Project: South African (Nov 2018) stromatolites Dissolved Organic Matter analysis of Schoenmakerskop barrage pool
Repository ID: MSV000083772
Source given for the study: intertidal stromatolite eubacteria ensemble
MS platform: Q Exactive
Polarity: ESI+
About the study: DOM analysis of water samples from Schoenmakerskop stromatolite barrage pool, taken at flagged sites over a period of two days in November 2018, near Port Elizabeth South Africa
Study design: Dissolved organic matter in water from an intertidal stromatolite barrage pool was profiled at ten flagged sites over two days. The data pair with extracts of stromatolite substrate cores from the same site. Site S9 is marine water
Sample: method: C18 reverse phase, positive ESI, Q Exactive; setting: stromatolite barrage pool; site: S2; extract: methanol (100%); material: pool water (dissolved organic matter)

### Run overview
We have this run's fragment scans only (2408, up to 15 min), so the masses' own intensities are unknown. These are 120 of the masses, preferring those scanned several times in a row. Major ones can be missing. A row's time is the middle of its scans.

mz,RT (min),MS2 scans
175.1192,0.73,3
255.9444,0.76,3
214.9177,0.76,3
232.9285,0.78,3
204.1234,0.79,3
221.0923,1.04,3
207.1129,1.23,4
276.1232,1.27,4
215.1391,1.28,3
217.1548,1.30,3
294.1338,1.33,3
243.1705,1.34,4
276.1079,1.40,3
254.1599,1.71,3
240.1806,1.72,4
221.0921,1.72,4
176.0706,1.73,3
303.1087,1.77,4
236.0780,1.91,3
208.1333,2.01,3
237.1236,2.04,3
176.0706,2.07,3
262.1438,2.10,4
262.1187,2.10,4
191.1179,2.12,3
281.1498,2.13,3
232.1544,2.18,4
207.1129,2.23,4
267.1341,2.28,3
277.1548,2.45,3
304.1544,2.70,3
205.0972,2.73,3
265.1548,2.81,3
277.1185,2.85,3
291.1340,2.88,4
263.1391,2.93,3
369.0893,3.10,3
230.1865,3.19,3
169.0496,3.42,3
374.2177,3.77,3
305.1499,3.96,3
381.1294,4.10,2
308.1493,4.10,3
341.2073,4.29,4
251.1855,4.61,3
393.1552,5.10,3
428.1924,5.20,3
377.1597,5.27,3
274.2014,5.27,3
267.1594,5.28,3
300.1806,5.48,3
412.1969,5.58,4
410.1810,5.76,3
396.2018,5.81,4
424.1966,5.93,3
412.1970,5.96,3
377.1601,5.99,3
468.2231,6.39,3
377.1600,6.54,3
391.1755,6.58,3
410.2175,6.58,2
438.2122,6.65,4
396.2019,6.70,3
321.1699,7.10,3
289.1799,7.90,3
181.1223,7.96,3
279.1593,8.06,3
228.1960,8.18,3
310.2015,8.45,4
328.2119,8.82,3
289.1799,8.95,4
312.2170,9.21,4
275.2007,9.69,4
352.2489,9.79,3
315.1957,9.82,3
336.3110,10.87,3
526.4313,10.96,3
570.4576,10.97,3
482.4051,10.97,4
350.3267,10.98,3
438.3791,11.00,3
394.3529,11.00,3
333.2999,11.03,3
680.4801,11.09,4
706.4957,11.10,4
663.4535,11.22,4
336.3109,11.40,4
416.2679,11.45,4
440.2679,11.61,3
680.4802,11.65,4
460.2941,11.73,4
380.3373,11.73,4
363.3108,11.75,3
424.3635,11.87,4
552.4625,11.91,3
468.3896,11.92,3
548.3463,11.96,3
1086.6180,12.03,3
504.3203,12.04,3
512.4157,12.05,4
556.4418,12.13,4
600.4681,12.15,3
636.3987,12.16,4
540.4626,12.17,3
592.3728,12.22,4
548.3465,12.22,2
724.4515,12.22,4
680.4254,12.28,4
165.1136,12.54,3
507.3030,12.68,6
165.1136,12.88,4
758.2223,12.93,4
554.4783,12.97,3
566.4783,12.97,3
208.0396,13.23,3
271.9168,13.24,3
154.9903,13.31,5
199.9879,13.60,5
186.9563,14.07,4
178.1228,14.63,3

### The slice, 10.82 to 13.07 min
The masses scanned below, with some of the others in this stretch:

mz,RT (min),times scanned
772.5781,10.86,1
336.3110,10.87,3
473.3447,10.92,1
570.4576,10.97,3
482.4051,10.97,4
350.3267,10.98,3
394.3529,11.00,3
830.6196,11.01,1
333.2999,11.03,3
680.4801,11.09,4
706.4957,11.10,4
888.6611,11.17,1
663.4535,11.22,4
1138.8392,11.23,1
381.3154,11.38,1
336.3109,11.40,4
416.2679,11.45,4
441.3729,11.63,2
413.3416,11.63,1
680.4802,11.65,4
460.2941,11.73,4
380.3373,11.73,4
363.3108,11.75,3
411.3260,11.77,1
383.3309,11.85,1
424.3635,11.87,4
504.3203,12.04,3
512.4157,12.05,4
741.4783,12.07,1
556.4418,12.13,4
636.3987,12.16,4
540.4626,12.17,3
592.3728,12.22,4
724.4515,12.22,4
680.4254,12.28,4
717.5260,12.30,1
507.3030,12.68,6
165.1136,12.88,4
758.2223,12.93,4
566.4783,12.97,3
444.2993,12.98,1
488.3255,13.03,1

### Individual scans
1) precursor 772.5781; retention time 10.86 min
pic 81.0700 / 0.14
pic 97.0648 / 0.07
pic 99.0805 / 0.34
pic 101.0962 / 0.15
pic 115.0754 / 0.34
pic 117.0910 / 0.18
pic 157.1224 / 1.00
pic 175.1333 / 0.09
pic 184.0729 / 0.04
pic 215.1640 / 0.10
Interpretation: Tentative composition C39H82NO13+. (p = 0.53).
Assigned peaks: 81.0700 = C6H9+; 97.0648 = C6H9O+; 99.0805 = C6H11O+; 101.0962 = C6H13O+; 115.0754 = C6H11O2+; 117.0910 = C6H13O2+; 157.1224 = C9H17O2+; 175.1333 = C9H19O3+; 215.1640 = C12H23O3+
Structure candidates for C39H78O13 [M+NH4]+, most likely first: C=CCOCC(C)OCC(C)OCC(C)OCC(C)OCC(C)OCC(C)OCC(C)OCC(C)OCC(C)OCC(C)OCC(C)OCC(C)O (in silico) 0.09; C=CCOC(C)COC(C)COC(C)COC(C)COC(C)COC(C)COC(C)COC(C)COC(C)COC(C)COC(C)COC(C)CO (in silico) 0.04; none of these 0.87

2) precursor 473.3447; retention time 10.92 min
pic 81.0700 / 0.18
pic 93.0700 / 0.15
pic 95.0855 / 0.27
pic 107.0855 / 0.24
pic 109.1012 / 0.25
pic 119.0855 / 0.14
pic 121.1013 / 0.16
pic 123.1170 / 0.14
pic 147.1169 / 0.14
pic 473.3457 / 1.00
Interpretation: Tentative composition C24H50NaO7+. Another ion of the same compound would help confirm this. (p = 0.63).
Assigned peaks: 81.0700 = C6H9+; 93.0700 = C7H9+; 95.0855 = C7H11+; 107.0855 = C8H11+; 109.1012 = C8H13+; 119.0855 = C9H11+; 121.1013 = C9H13+; 123.1170 = C9H15+; 147.1169 = C11H15+; 473.3457 = precursor

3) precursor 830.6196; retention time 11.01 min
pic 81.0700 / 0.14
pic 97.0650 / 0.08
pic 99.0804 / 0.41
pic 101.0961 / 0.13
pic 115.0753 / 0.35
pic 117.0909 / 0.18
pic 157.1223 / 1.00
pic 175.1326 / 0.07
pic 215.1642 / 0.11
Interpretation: Tentative composition C42H88NO14+. (p = 0.63).
Assigned peaks: 81.0700 = C6H9+; 97.0650 = C6H9O+; 99.0804 = C6H11O+; 101.0961 = C6H13O+; 115.0753 = C6H11O2+; 117.0909 = C6H13O2+; 157.1223 = C9H17O2+; 175.1326 = C9H19O3+; 215.1642 = C12H23O3+
Structure candidates for C42H84O14 [M+NH4]+, most likely first: C=CCOCC(C)OCC(C)OCC(C)OCC(C)OCC(C)OCC(C)OCC(C)OCC(C)OCC(C)OCC(C)OCC(C)OCC(C)OCC(C)O (in silico) 0.15; none of these 0.85

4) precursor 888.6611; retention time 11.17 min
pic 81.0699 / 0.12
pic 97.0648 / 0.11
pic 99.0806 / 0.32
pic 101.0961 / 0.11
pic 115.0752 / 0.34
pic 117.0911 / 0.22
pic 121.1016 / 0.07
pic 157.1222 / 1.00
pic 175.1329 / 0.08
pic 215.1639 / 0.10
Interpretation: By mass alone: 157.1222 C9H17O2+, 121.1016 C9H13+, 117.0911 C6H13O2+, 115.0752 C6H11O2+, 101.0961 C6H13O+, 99.0806 C6H11O+, 97.0648 C6H9O+, 81.0699 C6H9+.

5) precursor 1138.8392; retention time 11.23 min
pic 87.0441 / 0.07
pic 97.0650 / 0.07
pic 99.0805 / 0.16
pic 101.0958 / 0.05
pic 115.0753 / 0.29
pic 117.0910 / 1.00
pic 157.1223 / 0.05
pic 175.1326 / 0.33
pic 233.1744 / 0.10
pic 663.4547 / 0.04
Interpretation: [M+NH4]+ of C57H116O20; best candidate, uncertain: CC(O)COC(C)COC(C)COC(C)COC(C)COC(C)COC(C)COC(C)COC(C)COC(C)COC(C)COC(C)COC(C)COC(C)COC(C)COC(C)COC(C)COC(C)COC(C)CO. (p = 0.61).
Assigned peaks: 87.0441 = C4H7O2+; 97.0650 = C6H9O+; 99.0805 = C6H11O+; 101.0958 = C6H13O+; 115.0753 = C6H11O2+; 117.0910 = C6H13O2+; 157.1223 = C9H17O2+; 175.1326 = C9H19O3+; 233.1744 = C12H25O4+
Structure candidates for C57H116O20 [M+NH4]+, most likely first: CC(O)COC(C)COC(C)COC(C)COC(C)COC(C)COC(C)COC(C)COC(C)COC(C)COC(C)COC(C)COC(C)COC(C)COC(C)COC(C)COC(C)COC(C)COC(C)CO 0.61; none of these 0.39

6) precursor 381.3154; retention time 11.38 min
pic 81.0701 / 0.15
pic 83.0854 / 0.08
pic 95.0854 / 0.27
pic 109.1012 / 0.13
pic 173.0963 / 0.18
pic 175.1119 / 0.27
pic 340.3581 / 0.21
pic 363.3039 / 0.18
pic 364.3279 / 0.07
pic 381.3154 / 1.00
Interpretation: Tentative composition C27H41O+. (p = 0.87).
Assigned peaks: 81.0701 = C6H9+; 83.0854 = C6H11+; 95.0854 = C7H11+; 109.1012 = C8H13+; 173.0963 = C12H13O+; 175.1119 = C12H15O+; 363.3039 = C27H39+ (loss of H2O); 381.3154 = precursor

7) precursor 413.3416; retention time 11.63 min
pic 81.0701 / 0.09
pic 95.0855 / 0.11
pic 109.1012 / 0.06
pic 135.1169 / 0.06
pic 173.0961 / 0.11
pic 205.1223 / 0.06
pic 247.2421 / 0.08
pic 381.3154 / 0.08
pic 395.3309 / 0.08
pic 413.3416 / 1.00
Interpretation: Ion formula C28H45O2+; adduct and structure open. (p = 1.00). Class: Steroids and steroid derivatives.
Assigned peaks: 81.0701 = C6H9+; 95.0855 = C7H11+; 109.1012 = C8H13+; 135.1169 = C10H15+; 173.0961 = C12H13O+; 205.1223 = C13H17O2+; 247.2421 = C18H31+; 381.3154 = C27H41O+ (loss of CH4O); 395.3309 = C28H43O+ (loss of H2O); 413.3416 = precursor
Structure candidates for C28H44O2 [M+H]+, most likely first: COC1=CC2=CC(=O)CCC2(C)C2CCC3(C)C(C(C)CCCC(C)C)CCC3C12 0.10; COC1=CC2C(CCC3(C)C(C(C)CCCC(C)C)CCC23)C2(C)CCC(=O)C=C12 0.05; none of these 0.85

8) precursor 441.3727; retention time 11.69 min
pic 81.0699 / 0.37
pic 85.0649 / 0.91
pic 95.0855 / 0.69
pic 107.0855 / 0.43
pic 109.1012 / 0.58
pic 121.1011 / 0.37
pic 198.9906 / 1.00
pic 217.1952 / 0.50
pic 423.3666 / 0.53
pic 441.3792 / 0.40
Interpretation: Ion formula C30H49O2+; adduct and structure open. (p = 1.00).
Assigned peaks: 81.0699 = C6H9+; 85.0649 = C5H9O+; 95.0855 = C7H11+; 107.0855 = C8H11+; 109.1012 = C8H13+; 121.1011 = C9H13+; 217.1952 = C16H25+

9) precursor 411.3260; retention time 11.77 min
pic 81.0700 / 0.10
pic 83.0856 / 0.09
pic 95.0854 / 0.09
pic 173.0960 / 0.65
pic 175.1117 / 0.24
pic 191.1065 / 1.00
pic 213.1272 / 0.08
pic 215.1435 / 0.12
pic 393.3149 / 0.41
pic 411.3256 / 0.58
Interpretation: Ion formula C28H43O2+; adduct and structure open. (p = 1.00). Class: Steroids and steroid derivatives.
Assigned peaks: 81.0700 = C6H9+; 83.0856 = C6H11+; 95.0854 = C7H11+; 173.0960 = C12H13O+; 175.1117 = C12H15O+; 191.1065 = C12H15O2+; 213.1272 = C15H17O+; 215.1435 = C15H19O+; 393.3149 = C28H41O+ (loss of H2O); 411.3256 = precursor

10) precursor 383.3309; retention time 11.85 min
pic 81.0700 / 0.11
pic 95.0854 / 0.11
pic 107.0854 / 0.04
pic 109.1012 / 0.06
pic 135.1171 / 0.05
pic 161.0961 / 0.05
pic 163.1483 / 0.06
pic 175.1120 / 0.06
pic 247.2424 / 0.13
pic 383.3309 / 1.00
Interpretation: Cholest-4,6-Dien-3-One, C27H42O, [M+H]+, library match (level 2). SMILES C1(=O)C=C2C=CC3C(CCC4(C)C(C(C)CCCC(C)C)CCC34)C2(C)CC1 The isomer CC(C)CCCC(C)C1CCC2C3=CC=C4CC(=O)CCC4(C)C3CCC21C fits about as well.
Assigned peaks: 81.0700 = C6H9+; 95.0854 = C7H11+; 107.0854 = C8H11+; 109.1012 = C8H13+; 135.1171 = C10H15+; 161.0961 = C11H13O+; 163.1483 = C12H19+; 175.1120 = C12H15O+; 247.2424 = C18H31+; 383.3309 = precursor

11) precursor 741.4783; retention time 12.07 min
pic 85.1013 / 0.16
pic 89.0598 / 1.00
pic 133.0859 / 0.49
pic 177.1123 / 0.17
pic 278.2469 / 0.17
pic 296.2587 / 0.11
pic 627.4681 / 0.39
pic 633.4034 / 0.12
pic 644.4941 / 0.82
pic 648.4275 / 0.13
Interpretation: Tentative composition C32H73N2O14S+. Another ion of the same compound would help confirm this. (p = 0.85).
Assigned peaks: 85.1013 = C6H13+; 89.0598 = C4H9O2+; 133.0859 = C6H13O3+; 177.1123 = C8H17O4+; 278.2469 = C18H32NO+; 296.2587 = C18H34NO2+

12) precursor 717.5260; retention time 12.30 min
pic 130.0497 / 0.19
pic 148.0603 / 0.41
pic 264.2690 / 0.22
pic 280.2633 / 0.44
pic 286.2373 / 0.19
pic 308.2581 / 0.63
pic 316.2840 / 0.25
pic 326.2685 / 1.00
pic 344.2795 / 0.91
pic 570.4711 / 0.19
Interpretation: By mass alone: 148.0603 C5H10NO4+, 130.0497 C5H8NO3+. Tentative formulas, best first: C38H73N2O10+, score 0.21.

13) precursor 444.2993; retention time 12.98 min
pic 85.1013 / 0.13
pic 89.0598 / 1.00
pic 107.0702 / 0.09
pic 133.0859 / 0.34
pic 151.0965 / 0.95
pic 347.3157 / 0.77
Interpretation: [M+NH4]+ of C20H42O7S; probably 2-[2-(2-tetradecoxyethoxy)ethoxy]ethyl hydrogen sulfate, CCCCCCCCCCCCCCOCCOCCOCCOS(=O)(=O)O or a near isomer. (p = 0.72). Class: Organic sulfuric acids and derivatives.
Assigned peaks: 85.1013 = C6H13+; 89.0598 = C4H9O2+; 107.0702 = C4H11O3+; 133.0859 = C6H13O3+; 151.0965 = C6H15O4+; 347.3157 = C20H43O4+ (loss of H3NO3S)

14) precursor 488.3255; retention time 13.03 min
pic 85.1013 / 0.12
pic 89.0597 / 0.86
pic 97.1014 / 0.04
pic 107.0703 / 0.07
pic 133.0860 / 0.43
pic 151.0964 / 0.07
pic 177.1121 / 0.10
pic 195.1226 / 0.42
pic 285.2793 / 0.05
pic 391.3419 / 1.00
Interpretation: [M+NH4]+ of C22H46O8S; probably CCCCCCCCCCCCCCOCCOCCOCCOCCOS(=O)(=O)O or a near isomer. (p = 0.74).
Assigned peaks: 85.1013 = C6H13+; 89.0597 = C4H9O2+; 97.1014 = C7H13+; 107.0703 = C4H11O3+; 133.0860 = C6H13O3+; 151.0964 = C6H15O4+; 177.1121 = C8H17O4+; 195.1226 = C8H19O5+; 285.2793 = C18H37O2+; 391.3419 = C22H47O5+ (loss of H3NO3S)

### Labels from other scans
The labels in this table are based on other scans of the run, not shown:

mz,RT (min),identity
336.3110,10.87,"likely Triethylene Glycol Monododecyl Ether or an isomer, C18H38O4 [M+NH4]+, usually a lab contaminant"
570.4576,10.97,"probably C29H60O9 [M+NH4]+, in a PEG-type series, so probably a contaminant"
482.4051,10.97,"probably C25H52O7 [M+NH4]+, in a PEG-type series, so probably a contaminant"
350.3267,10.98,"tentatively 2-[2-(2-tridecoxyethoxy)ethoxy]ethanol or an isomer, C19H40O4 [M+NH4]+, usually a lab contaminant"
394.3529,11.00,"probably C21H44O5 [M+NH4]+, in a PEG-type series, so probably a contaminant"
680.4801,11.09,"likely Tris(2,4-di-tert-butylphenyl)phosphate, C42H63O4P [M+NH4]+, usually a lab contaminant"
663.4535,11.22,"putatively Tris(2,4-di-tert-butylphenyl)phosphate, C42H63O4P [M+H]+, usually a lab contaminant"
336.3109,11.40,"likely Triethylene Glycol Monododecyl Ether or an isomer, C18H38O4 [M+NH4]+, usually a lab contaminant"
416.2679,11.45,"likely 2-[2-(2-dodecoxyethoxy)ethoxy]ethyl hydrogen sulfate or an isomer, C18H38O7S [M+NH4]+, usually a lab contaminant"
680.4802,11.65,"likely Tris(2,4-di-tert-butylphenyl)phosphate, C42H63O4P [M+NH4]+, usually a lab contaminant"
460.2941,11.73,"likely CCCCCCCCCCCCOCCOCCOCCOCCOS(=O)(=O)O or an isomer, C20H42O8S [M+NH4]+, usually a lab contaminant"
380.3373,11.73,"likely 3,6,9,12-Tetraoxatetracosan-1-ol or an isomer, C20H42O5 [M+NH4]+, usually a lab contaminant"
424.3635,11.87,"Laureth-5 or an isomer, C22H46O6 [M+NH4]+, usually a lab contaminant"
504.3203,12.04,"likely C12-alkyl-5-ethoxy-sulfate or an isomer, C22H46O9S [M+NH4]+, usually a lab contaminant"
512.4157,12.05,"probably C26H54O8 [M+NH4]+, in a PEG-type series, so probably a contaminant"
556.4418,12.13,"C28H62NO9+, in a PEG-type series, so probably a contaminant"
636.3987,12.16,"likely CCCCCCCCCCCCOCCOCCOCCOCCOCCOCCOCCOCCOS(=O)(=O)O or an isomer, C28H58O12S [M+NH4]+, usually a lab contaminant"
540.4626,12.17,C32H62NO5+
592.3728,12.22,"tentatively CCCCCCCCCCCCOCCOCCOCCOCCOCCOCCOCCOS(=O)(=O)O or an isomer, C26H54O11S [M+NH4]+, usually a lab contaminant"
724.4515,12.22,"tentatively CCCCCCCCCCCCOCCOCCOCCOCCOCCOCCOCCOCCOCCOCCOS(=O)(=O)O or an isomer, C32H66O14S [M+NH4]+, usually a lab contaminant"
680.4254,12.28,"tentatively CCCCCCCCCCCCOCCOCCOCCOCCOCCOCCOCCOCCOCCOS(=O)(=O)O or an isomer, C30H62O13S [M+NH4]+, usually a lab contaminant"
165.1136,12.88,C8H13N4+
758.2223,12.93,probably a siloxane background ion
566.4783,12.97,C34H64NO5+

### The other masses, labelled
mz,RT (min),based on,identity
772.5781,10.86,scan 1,tentatively C39H82NO13+
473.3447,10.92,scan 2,tentatively C24H50NaO7+
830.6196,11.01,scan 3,tentatively C42H88NO14+
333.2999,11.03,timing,"probably [M+H]+ of the molecule that gives 350.3267 (tentatively 2-[2-(2-tridecoxyethoxy)ethoxy]ethanol or an isomer), usually a lab contaminant"
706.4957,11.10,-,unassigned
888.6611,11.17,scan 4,unassigned
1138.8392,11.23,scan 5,"tentatively CC(O)COC(C)COC(C)COC(C)COC(C)COC(C)COC(C)COC(C)COC(C)COC(C)COC(C)COC(C)COC(C)COC(C)COC(C)COC(C)COC(C)COC(C)COC(C)CO, C57H116O20 [M+NH4]+, usually a lab contaminant"
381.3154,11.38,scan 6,tentatively C27H41O+
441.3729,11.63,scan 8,C30H49O2+
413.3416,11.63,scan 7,C28H45O2+
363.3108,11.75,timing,"probably [M+H]+ of the molecule that gives 380.3373 (likely 3,6,9,12-Tetraoxatetracosan-1-ol or an isomer), usually a lab contaminant"
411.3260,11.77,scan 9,C28H43O2+
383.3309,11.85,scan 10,"putatively Cholest-4,6-Dien-3-One or an isomer, C27H42O [M+H]+"
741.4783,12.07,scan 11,tentatively C32H73N2O14S+
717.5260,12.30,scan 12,unassigned
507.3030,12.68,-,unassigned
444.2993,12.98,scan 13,"likely 2-[2-(2-tetradecoxyethoxy)ethoxy]ethyl hydrogen sulfate or an isomer, C20H42O7S [M+NH4]+, usually a lab contaminant"
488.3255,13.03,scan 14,"likely CCCCCCCCCCCCCCOCCOCCOCCOCCOS(=O)(=O)O or an isomer, C22H46O8S [M+NH4]+, usually a lab contaminant"

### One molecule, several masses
- At 10.98 min, 2 masses probably come from one molecule, tentatively 2-[2-(2-tridecoxyethoxy)ethoxy]ethanol or an isomer (C19H40O4), usually a lab contaminant: 350.3267 [M+NH4]+ and 333.2999 [M+H]+.
- At 11.73 min, 2 masses probably come from one molecule, likely 3,6,9,12-Tetraoxatetracosan-1-ol or an isomer (C20H42O5), usually a lab contaminant: 380.3373 [M+NH4]+ and 363.3108 [M+H]+.